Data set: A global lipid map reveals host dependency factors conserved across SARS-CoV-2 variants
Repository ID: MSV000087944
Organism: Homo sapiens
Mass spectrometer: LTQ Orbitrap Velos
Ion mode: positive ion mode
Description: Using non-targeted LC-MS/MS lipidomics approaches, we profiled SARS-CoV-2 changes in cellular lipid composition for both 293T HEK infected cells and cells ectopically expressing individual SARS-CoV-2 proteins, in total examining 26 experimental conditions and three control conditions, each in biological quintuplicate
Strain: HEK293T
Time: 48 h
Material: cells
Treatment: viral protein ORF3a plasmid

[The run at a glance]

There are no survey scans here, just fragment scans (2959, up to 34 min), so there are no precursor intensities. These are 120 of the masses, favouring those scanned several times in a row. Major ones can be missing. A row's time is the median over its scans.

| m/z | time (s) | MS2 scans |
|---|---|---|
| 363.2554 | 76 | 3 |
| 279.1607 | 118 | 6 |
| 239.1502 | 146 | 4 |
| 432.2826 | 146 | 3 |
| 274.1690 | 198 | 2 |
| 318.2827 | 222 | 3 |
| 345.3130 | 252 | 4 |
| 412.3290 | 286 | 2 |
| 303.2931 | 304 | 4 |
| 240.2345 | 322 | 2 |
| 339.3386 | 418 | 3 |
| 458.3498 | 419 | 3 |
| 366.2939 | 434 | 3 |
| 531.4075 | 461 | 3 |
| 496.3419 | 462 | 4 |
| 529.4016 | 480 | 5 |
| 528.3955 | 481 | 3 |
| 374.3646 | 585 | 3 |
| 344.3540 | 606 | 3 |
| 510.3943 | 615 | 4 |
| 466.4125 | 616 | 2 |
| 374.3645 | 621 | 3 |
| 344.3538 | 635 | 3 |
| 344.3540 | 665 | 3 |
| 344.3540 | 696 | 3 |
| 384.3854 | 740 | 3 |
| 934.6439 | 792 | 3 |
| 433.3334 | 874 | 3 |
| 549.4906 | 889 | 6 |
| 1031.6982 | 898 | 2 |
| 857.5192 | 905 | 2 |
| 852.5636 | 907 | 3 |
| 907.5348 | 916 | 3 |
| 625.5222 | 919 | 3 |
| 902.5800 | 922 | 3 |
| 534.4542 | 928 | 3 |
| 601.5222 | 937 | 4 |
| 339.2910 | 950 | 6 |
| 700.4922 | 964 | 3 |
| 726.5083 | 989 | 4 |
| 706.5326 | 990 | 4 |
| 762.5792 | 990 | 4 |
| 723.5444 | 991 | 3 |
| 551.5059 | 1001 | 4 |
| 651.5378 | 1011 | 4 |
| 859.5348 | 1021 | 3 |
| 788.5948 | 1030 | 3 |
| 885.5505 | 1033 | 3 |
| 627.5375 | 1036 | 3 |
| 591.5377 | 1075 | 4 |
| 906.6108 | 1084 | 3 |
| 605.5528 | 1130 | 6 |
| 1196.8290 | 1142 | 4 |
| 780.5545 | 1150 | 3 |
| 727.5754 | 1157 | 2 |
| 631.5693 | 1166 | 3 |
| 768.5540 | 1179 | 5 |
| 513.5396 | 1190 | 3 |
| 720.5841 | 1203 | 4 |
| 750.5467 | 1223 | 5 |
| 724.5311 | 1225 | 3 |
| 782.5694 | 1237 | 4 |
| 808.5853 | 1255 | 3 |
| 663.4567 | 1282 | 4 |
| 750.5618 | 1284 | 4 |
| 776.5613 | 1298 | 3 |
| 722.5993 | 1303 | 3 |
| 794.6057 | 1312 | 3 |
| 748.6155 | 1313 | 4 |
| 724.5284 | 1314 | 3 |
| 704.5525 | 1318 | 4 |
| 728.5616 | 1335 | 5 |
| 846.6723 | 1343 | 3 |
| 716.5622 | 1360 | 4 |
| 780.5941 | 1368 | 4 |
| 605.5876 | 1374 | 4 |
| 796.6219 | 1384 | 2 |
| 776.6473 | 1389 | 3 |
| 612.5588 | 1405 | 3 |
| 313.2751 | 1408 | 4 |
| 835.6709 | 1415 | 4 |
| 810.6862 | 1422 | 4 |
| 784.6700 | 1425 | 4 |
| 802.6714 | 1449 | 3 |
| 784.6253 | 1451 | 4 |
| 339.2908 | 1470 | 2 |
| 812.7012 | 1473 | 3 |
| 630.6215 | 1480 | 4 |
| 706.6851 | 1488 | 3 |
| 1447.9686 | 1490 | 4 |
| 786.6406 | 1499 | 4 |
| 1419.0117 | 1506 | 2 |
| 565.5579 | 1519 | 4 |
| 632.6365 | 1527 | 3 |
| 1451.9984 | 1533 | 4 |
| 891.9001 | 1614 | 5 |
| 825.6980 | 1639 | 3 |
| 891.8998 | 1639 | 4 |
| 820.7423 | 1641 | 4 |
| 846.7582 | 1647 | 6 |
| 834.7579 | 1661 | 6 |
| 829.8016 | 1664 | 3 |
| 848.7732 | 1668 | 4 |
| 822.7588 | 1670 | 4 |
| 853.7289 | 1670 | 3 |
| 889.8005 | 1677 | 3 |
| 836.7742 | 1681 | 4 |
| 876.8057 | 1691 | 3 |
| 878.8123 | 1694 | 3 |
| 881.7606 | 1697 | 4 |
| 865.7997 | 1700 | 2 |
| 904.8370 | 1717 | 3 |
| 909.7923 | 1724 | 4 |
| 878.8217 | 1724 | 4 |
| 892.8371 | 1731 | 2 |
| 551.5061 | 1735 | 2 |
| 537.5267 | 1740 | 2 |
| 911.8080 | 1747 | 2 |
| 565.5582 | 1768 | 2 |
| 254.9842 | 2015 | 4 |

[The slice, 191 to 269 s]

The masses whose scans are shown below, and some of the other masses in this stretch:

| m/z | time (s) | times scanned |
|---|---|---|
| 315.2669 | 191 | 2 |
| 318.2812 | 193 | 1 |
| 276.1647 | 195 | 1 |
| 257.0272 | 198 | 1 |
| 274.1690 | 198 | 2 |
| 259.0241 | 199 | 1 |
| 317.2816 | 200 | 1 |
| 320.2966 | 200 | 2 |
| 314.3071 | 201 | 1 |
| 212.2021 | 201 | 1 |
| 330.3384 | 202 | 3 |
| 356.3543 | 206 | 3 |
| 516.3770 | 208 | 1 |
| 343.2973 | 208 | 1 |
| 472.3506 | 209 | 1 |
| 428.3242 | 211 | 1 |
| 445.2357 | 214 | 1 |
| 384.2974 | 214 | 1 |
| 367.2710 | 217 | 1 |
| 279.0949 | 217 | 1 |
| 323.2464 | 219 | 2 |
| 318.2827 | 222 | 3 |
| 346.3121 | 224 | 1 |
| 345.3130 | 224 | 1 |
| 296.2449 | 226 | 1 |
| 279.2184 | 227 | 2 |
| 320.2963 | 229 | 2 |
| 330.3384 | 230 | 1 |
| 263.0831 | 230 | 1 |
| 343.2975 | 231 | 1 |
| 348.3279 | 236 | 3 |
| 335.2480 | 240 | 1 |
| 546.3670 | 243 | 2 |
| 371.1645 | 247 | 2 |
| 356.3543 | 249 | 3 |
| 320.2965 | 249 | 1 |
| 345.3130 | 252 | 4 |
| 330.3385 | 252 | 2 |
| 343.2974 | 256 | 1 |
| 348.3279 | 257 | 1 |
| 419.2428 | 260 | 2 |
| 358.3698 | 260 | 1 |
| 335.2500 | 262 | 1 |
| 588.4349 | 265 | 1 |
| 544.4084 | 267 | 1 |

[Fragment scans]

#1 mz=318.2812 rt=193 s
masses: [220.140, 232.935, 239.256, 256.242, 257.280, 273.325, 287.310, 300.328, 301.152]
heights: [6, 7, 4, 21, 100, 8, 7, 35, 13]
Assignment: Tentative composition C21H36NO+. A better scan would help confirm this. Some main peaks are unassigned, so the spectrum may be mixed.

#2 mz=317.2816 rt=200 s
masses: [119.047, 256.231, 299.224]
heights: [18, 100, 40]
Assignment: Tentative composition C17H37N2O3+. Another ion of the same compound would help confirm this. Some main peaks are unassigned, so the spectrum may be mixed.

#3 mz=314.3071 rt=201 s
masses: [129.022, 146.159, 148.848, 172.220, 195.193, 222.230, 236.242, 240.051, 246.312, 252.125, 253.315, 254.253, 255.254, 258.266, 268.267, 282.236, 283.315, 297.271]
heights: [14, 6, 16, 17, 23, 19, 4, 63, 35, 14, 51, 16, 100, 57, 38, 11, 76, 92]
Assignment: Tentative composition C19H40NO2+. Some main peaks are unassigned, so the spectrum may be mixed.

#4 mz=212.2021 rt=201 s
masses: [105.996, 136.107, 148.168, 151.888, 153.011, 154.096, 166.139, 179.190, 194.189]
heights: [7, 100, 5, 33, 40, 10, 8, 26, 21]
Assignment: Tentative composition C13H26NO+. A better scan would help confirm this. Some main peaks are unassigned, so the spectrum may be mixed.

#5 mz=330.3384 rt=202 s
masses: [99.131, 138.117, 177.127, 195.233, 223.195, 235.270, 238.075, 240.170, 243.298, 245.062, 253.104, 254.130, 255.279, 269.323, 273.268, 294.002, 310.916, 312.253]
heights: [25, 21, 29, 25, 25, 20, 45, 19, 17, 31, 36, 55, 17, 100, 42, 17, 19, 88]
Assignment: Tentative composition C20H44NO2+. Some main peaks are unassigned, so the spectrum may be mixed.

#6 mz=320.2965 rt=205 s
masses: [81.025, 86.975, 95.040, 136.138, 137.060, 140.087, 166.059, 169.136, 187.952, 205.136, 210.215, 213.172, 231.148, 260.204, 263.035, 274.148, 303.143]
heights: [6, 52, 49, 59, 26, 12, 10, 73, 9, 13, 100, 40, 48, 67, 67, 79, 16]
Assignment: Tentative composition C21H38NO+. A better scan would help confirm this. Some main peaks are unassigned, so the spectrum may be mixed.

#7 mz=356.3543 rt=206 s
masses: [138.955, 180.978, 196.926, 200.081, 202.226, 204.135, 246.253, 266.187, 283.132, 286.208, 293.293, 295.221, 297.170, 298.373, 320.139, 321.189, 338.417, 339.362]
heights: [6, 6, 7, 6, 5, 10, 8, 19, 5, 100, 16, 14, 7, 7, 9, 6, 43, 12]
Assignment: Tentative composition C22H46NO2+. Some main peaks are unassigned, so the spectrum may be mixed.

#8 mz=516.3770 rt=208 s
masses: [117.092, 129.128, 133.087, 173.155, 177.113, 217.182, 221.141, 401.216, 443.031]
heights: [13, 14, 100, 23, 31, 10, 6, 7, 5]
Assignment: [M+NH4]+ of C24H50O10; best candidate, uncertain: CCCCCCOCCOCCOCCOCCOCCOCCOCCOCCOCCO. (p = 0.61). Class: Organooxygen compounds.
Structure candidates for C24H50O10 [M+NH4]+, most likely first: CCCCCCOCCOCCOCCOCCOCCOCCOCCOCCOCCO: 0.61; CCC(C)CCOCCOCCOCCOCCOCCOCCOCCOCCOCCO (in silico): 0.03; none of these: 0.36
Annotated peaks: m/z 117.092 C6H13O2+; m/z 129.128 C8H17O+; m/z 133.087 C6H13O3+; m/z 173.155 C10H21O2+; m/z 177.113 C8H17O4+; m/z 217.182 C12H25O3+

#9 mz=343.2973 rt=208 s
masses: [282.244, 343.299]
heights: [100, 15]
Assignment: Tentative composition C19H39N2O3+. (p = 0.89).
Annotated peaks: m/z 282.244 C17H32NO2+ (loss of C2H7NO); m/z 343.299 precursor

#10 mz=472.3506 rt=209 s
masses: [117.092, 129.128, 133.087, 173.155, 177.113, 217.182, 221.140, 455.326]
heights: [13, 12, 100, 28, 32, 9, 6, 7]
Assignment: [M+NH4]+ of C22H46O9; best candidate, uncertain: CCCCCCOCCOCCOCCOCCOCCOCCOCCOCCO. (p = 0.65).
Structure candidates for C22H46O9 [M+NH4]+, most likely first: CCCCCCOCCOCCOCCOCCOCCOCCOCCOCCO: 0.65; CCC(C)CCOCCOCCOCCOCCOCCOCCOCCOCCO: 0.08; none of these: 0.27
Annotated peaks: m/z 117.092 C6H13O2+; m/z 129.128 C8H17O+; m/z 133.087 C6H13O3+; m/z 173.155 C10H21O2+; m/z 177.113 C8H17O4+; m/z 217.182 C12H25O3+; m/z 221.140 C10H21O5+

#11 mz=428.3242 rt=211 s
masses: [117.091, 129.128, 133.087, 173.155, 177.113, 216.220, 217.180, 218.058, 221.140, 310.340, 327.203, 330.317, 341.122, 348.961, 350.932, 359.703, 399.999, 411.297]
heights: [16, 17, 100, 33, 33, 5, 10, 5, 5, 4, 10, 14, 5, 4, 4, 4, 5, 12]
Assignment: [M+NH4]+ of C20H42O8; best candidate, uncertain: CCCCCCOCCOCCOCCOCCOCCOCCOCCO. (p = 0.50). Class: Organooxygen compounds.
Structure candidates for C20H42O8 [M+NH4]+, most likely first: CCCCCCOCCOCCOCCOCCOCCOCCOCCO: 0.50; CCC(C)CCOCCOCCOCCOCCOCCOCCOCCO: 0.10; CC(C)(C)CCOCCOCCOCCOCCOCCOCCOCCO: 0.06; CCCC(C)COCCOCCOCCOCCOCCOCCOCCO: 0.03; none of these: 0.31
Annotated peaks: m/z 117.091 C6H13O2+; m/z 129.128 C8H17O+; m/z 133.087 C6H13O3+; m/z 173.155 C10H21O2+; m/z 177.113 C8H17O4+; m/z 217.180 C12H25O3+; m/z 221.140 C10H21O5+; m/z 327.203 C14H31O8+ (loss of C6H15N); m/z 411.297 C20H43O8+ (loss of NH3)

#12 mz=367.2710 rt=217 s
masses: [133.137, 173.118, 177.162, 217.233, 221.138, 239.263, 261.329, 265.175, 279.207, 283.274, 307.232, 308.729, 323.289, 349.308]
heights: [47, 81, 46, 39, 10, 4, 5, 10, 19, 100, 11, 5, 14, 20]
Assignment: Ion formula C18H39O7+; adduct and structure open. A better scan would help confirm this. Some main peaks are unassigned, so the spectrum may be mixed.

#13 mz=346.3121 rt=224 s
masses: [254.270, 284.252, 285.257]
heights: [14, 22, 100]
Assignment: Tentative composition C23H40NO+. A better scan would help confirm this.

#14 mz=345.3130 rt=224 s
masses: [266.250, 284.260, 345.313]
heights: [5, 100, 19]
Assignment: Tentative composition C19H41N2O3+. (p = 0.54).
Structure candidates for C19H40N2O3 [M+H]+, most likely first: C[N+](C)([O-])CCCNC(=O)CCCCCCCCCCCCCO (in silico): 0.13; none of these: 0.87
Annotated peaks: m/z 266.250 C17H32NO+; m/z 284.260 C17H34NO2+ (loss of C2H7NO); m/z 345.313 precursor

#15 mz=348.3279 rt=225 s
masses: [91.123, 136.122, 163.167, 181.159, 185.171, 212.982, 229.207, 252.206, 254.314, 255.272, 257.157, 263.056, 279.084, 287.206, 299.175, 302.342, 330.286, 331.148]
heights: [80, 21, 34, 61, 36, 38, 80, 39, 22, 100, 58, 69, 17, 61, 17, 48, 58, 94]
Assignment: Ion formula C23H42NO+; adduct and structure open. A better scan would help confirm this. Some main peaks are unassigned, so the spectrum may be mixed.

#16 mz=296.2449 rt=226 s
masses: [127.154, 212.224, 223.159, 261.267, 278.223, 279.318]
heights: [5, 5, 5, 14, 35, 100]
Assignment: Tentative composition C14H34NO5+. Another ion of the same compound would help confirm this. Some main peaks are unassigned, so the spectrum may be mixed.

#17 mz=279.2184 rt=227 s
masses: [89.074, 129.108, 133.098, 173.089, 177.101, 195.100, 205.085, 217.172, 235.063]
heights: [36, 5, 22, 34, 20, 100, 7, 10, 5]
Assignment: Ion formula C14H31O5+; adduct and structure open. A better scan would help confirm this. Some main peaks are unassigned, so the spectrum may be mixed.

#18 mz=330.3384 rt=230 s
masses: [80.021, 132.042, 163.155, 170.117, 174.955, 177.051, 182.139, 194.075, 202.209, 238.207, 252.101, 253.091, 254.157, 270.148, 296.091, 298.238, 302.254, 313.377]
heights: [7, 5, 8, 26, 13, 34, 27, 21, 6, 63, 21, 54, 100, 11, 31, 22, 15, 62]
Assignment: Tentative composition C20H44NO2+. Some main peaks are unassigned, so the spectrum may be mixed.

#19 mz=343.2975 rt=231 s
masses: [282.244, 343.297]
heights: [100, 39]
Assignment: Ion formula C19H39N2O3+; adduct and structure open. A better scan would help confirm this. (p = 0.96).
Annotated peaks: m/z 282.244 C17H32NO2+ (loss of C2H7NO); m/z 343.297 precursor

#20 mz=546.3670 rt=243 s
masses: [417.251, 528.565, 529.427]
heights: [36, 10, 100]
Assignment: Ion formula C28H52NO9+; adduct and structure open. A better scan would help confirm this. Some main peaks are unassigned, so the spectrum may be mixed.

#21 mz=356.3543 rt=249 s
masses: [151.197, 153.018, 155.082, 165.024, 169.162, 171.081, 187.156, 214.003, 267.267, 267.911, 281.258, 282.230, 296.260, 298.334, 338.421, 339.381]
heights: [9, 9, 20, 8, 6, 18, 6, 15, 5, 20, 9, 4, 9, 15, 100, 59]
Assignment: Tentative composition C22H46NO2+. Some main peaks are unassigned, so the spectrum may be mixed.

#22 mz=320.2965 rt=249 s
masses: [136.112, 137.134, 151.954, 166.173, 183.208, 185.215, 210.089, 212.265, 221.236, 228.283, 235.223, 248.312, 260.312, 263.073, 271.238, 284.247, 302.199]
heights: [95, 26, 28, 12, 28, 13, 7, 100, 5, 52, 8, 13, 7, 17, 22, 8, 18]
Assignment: Tentative composition C21H38NO+. Some main peaks are unassigned, so the spectrum may be mixed.

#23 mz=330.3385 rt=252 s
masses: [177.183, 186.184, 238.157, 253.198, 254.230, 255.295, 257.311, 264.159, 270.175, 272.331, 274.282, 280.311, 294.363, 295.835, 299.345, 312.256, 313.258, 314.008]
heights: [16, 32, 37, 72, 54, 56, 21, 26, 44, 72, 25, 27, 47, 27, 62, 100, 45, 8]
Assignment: Tentative composition C20H44NO2+. Some main peaks are unassigned, so the spectrum may be mixed.

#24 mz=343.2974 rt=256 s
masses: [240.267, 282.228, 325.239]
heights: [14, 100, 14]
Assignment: Ion formula C19H39N2O3+; adduct and structure open. A better scan would help confirm this.

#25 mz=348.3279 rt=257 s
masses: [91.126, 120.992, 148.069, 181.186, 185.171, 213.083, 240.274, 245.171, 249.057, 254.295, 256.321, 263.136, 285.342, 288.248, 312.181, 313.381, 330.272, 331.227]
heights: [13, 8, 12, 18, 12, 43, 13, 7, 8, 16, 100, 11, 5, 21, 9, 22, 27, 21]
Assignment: Ion formula C23H42NO+; adduct and structure open. A better scan would help confirm this. Some main peaks are unassigned, so the spectrum may be mixed.

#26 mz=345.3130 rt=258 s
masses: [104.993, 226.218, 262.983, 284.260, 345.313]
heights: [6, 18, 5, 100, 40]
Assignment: Tentative composition C19H41N2O3+. (p = 0.54).
Structure candidates for C19H40N2O3 [M+H]+, most likely first: C[N+](C)([O-])CCCNC(=O)CCCCCCCCCCCCCO (in silico): 0.13; none of these: 0.87
Annotated peaks: m/z 226.218 C14H28NO+ (loss of C5H13NO2); m/z 284.260 C17H34NO2+ (loss of C2H7NO); m/z 345.313 precursor

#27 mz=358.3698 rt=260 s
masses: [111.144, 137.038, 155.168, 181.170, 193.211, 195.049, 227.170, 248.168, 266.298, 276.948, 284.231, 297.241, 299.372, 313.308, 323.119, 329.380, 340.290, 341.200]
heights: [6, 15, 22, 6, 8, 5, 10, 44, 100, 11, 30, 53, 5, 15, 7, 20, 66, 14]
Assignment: Ion formula C22H48NO2+; adduct and structure open. Some main peaks are unassigned, so the spectrum may be mixed.

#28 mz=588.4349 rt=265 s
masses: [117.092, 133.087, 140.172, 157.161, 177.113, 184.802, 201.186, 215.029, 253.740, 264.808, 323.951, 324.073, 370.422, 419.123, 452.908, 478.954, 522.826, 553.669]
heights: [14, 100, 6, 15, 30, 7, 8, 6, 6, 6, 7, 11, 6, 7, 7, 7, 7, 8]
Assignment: By mass alone: 133.087 C6H13O3+, 117.092 C6H13O2+.

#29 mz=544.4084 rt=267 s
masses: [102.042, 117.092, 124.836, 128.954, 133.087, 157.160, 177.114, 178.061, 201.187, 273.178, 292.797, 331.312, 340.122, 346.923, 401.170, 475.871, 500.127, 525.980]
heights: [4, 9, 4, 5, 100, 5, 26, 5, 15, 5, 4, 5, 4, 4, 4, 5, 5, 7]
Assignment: By mass alone: 133.087 C6H13O3+, 117.092 C6H13O2+.

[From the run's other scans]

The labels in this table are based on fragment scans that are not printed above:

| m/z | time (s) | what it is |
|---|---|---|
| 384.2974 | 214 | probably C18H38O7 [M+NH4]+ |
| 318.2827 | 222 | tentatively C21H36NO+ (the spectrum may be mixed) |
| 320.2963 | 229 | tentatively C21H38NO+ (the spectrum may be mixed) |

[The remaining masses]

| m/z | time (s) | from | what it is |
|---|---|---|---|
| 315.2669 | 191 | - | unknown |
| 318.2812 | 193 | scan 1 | tentatively C21H36NO+ (the spectrum may be mixed) |
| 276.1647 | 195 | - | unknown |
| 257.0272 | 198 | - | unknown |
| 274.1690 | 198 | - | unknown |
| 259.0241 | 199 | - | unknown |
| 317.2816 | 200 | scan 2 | tentatively C17H37N2O3+ (the spectrum may be mixed) |
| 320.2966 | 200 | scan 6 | tentatively C21H38NO+ (the spectrum may be mixed) |
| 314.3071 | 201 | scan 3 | tentatively C19H40NO2+ (the spectrum may be mixed) |
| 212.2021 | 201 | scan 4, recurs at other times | tentatively C13H26NO+ (the spectrum may be mixed) (perhaps background, or a peak's tail) |
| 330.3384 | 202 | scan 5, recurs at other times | tentatively C20H44NO2+ (the spectrum may be mixed) (perhaps background, or a peak's tail) |
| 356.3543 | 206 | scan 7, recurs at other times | tentatively C22H46NO2+ (the spectrum may be mixed) (perhaps background, or a peak's tail) |
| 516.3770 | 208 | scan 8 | tentatively CCCCCCOCCOCCOCCOCCOCCOCCOCCOCCOCCO, C24H50O10 [M+NH4]+, usually a lab contaminant |
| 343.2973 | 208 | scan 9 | tentatively C19H39N2O3+ |
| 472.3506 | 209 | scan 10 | tentatively CCCCCCOCCOCCOCCOCCOCCOCCOCCOCCO, C22H46O9 [M+NH4]+, usually a lab contaminant |
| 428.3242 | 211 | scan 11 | tentatively CCCCCCOCCOCCOCCOCCOCCOCCOCCO, C20H42O8 [M+NH4]+, usually a lab contaminant |
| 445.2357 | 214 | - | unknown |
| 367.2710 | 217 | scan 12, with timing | probably [M+H]+ of the molecule that gives 384.2974 (C18H38O7) |
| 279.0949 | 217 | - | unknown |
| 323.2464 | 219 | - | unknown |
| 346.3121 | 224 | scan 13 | tentatively C23H40NO+ |
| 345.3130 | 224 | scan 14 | tentatively C19H41N2O3+ |
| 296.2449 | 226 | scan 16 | tentatively C14H34NO5+ (the spectrum may be mixed) |
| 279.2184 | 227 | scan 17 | probably C14H31O5+ (the spectrum may be mixed) |
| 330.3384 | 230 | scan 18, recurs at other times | tentatively C20H44NO2+ (the spectrum may be mixed) (perhaps background, or a peak's tail) |
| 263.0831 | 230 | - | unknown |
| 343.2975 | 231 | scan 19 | probably C19H39N2O3+ |
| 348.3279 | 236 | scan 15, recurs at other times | probably C23H42NO+ (the spectrum may be mixed) (perhaps background, or a peak's tail) |
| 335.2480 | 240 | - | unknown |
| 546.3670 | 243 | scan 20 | probably C28H52NO9+ (the spectrum may be mixed) |
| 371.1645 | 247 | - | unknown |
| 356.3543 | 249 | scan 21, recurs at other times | tentatively C22H46NO2+ (the spectrum may be mixed) (perhaps background, or a peak's tail) |
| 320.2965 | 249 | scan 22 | tentatively C21H38NO+ (the spectrum may be mixed) |
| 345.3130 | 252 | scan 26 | tentatively C19H41N2O3+ |
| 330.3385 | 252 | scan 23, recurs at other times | tentatively C20H44NO2+ (the spectrum may be mixed) (perhaps background, or a peak's tail) |
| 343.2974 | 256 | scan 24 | probably C19H39N2O3+ |
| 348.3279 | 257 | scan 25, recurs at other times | probably C23H42NO+ (the spectrum may be mixed) (perhaps background, or a peak's tail) |
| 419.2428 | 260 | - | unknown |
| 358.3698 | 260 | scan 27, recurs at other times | probably C22H48NO2+ (the spectrum may be mixed) (perhaps background, or a peak's tail) |
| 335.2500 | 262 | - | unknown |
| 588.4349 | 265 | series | likely an ethoxylated polymer, in a series 44.026 Da apart in neutral mass |
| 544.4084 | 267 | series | likely an ethoxylated polymer, in a series 44.026 Da apart in neutral mass |

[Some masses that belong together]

- At 214 s, 2 masses probably come from one molecule, C18H38O7: 384.2974 [M+NH4]+ and 367.2710 [M+H]+.